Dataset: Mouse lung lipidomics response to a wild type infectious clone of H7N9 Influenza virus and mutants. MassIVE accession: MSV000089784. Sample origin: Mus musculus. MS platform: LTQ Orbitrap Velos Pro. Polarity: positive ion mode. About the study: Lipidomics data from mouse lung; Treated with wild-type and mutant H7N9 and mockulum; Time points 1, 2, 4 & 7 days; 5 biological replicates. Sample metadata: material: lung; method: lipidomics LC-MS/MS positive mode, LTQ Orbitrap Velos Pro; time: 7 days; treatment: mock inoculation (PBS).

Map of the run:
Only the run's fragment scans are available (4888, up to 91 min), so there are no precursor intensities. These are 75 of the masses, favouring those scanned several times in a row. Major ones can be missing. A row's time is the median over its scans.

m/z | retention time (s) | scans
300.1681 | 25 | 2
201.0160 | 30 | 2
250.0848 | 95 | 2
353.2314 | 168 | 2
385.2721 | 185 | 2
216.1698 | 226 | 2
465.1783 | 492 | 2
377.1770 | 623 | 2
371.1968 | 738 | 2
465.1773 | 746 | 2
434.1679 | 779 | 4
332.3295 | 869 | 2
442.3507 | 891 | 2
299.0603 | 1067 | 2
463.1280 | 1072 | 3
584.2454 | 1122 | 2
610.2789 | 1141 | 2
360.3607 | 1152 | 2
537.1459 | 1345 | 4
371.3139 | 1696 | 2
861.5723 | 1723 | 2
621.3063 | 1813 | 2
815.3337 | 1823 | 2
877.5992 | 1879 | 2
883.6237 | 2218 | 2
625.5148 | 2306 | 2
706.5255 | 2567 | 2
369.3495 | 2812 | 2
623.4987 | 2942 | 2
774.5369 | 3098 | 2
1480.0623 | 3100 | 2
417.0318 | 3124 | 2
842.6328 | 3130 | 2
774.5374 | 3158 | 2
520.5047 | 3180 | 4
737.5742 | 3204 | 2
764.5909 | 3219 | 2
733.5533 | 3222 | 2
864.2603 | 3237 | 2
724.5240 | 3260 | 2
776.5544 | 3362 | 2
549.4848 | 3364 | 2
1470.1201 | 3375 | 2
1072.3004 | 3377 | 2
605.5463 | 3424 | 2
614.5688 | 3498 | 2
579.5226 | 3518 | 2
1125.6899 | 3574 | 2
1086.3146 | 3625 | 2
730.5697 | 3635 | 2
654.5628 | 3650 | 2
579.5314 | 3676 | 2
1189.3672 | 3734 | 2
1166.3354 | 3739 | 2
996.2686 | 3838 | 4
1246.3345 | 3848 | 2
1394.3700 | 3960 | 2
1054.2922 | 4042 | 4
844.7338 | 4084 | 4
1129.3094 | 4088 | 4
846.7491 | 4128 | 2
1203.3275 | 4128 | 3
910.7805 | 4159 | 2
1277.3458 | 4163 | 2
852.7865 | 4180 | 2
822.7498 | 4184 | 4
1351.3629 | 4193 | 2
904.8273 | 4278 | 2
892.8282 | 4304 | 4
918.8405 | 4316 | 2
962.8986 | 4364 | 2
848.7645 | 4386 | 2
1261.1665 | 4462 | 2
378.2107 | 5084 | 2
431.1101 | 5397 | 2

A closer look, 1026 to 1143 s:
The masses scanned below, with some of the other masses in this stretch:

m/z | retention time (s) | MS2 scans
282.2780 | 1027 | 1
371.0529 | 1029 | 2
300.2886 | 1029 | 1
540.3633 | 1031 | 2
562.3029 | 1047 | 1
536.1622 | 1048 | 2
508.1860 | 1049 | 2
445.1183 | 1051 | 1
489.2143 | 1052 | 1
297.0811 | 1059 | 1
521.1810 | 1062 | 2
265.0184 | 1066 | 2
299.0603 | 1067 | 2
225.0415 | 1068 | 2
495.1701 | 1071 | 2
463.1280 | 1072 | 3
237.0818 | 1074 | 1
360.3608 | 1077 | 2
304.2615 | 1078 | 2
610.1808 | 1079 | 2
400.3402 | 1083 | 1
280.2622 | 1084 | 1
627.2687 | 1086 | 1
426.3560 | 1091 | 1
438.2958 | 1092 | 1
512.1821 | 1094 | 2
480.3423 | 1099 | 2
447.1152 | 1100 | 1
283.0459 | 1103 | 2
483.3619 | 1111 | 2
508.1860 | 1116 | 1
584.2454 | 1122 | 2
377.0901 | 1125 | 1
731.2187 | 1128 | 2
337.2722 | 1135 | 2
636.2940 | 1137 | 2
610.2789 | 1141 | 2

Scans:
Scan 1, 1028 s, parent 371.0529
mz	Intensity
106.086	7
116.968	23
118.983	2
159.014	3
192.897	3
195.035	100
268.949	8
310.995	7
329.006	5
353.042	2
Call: Likely metal adduct ion. (p = 0.78)

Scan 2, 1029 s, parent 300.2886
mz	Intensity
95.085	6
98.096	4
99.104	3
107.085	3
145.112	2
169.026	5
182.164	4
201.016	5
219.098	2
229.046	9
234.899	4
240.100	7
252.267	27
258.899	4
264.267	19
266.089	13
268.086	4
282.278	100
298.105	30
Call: Ion C18H38NO2+, likely [M+H]+ of C18H37NO2; structure open. (p = 0.81).
Fragment ions: 282.278 = C18H36NO+ (loss of H2O); 264.267 = C18H34N+ (loss of 2 H2O); 252.267 = C17H34N+ (loss of CH4O2); 98.096 = C6H12N+; 95.085 = C7H11+

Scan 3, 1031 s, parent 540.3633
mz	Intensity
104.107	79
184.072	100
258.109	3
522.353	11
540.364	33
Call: Ion C26H55NO8P+, likely [M+H]+ of C26H54NO8P; structure open. (p = 0.90). Likely class: Glycerophospholipids.
Fragment ions: 540.364 = precursor; 522.353 = C26H53NO7P+ (loss of H2O); 184.072 = C5H15NO4P+; 104.107 = C5H14NO+

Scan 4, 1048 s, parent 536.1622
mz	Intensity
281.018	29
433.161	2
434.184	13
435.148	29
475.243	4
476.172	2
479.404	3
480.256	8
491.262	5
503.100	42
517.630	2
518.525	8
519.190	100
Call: Likely siloxane background ion. This scan alone may not settle the call. (p = 0.93)

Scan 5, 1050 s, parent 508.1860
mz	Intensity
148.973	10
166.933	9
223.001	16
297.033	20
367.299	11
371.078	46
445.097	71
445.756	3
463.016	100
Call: Likely siloxane background ion. This scan alone may not settle the call. (p = 0.93)

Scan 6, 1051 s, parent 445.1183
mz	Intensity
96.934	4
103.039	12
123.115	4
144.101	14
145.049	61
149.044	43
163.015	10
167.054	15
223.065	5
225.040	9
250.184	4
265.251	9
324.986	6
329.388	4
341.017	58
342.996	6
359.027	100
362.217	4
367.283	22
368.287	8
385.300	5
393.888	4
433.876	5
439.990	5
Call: Likely siloxane background ion. (p = 0.95)

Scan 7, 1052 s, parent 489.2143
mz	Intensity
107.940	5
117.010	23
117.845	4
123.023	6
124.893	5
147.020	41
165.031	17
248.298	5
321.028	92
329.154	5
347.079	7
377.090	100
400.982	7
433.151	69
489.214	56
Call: Mass differences fit C4H8 to 433.151. Tentative formulas, best first: C28H35NaO4P+ 0.14.

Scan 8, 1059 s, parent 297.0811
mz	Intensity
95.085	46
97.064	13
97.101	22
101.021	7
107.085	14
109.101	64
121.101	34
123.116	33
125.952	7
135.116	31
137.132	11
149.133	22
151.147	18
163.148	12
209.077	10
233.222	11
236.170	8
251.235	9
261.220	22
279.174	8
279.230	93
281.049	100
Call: Likely siloxane background ion. This scan alone may not settle the call. (p = 0.93)

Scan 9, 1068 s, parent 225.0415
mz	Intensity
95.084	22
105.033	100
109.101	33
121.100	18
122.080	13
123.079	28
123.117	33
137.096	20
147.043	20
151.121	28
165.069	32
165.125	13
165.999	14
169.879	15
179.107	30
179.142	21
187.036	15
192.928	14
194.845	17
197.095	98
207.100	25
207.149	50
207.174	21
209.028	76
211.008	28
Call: No annotation.

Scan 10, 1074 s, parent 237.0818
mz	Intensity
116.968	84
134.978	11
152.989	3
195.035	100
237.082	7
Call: Likely inorganic or metal-containing ion. (p = 0.93)

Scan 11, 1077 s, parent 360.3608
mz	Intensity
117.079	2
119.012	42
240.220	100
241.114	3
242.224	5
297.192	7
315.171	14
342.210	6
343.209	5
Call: The ion is C25H46N+. This scan alone may not settle the call. Much of the strong signal is not assigned to this ion.

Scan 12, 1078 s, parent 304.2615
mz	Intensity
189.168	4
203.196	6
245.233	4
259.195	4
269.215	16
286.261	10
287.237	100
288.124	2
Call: The ion is C20H34NO+. (p = 0.98). Likely class: Fatty Acyls. This scan alone may not settle the call.
Fragment ions: 287.237 = C20H31O+ (loss of NH3)

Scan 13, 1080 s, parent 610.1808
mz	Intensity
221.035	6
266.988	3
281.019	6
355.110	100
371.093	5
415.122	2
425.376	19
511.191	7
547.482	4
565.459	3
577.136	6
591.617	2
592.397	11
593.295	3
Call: Likely siloxane background ion. This scan alone may not settle the call. (p = 0.93)

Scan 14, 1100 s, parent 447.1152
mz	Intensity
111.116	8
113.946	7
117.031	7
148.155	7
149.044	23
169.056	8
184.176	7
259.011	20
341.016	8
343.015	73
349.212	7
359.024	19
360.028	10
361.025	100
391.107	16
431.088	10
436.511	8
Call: By mass alone: 148.155 C5H18N5+, 111.116 C8H15+.

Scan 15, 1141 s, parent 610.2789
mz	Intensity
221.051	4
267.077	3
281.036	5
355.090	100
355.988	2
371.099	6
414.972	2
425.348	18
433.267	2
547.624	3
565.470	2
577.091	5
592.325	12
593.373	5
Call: Likely siloxane background ion. This scan alone may not settle the call. (p = 0.93)

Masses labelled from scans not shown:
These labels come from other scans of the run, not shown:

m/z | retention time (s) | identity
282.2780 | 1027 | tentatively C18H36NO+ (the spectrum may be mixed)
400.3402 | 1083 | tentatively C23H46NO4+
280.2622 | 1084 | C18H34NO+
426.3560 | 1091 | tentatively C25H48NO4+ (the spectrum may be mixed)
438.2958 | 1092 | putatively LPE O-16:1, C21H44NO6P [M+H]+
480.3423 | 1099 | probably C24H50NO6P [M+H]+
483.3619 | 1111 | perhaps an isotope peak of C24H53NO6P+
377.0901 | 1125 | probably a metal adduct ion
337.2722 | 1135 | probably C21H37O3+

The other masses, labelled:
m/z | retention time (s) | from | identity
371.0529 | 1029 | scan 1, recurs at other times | probably a metal adduct ion (perhaps background, or a peak's tail)
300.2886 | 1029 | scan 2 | probably C18H37NO2 [M+H]+
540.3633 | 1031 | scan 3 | probably C26H54NO8P [M+H]+
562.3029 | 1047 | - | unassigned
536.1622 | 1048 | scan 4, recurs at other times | probably a siloxane background ion (perhaps background, or a peak's tail)
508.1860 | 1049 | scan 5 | probably a siloxane background ion
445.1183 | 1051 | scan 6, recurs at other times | probably a siloxane background ion (perhaps background, or a peak's tail)
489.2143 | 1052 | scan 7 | unassigned
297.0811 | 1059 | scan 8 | probably a siloxane background ion
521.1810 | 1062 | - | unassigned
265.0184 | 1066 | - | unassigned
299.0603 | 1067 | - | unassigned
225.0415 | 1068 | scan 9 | unassigned
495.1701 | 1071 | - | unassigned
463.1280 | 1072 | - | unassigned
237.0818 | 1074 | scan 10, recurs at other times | probably an inorganic or metal-containing ion (perhaps background, or a peak's tail)
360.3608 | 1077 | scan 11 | probably C25H46N+ (the spectrum may be mixed)
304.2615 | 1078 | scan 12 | probably C20H34NO+
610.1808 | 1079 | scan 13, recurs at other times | probably a siloxane background ion (perhaps background, or a peak's tail)
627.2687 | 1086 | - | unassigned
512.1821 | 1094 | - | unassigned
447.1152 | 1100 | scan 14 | unassigned
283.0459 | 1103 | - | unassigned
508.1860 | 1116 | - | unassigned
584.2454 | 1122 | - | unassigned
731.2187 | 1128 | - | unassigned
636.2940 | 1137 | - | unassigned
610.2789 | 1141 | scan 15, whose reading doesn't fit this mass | unassigned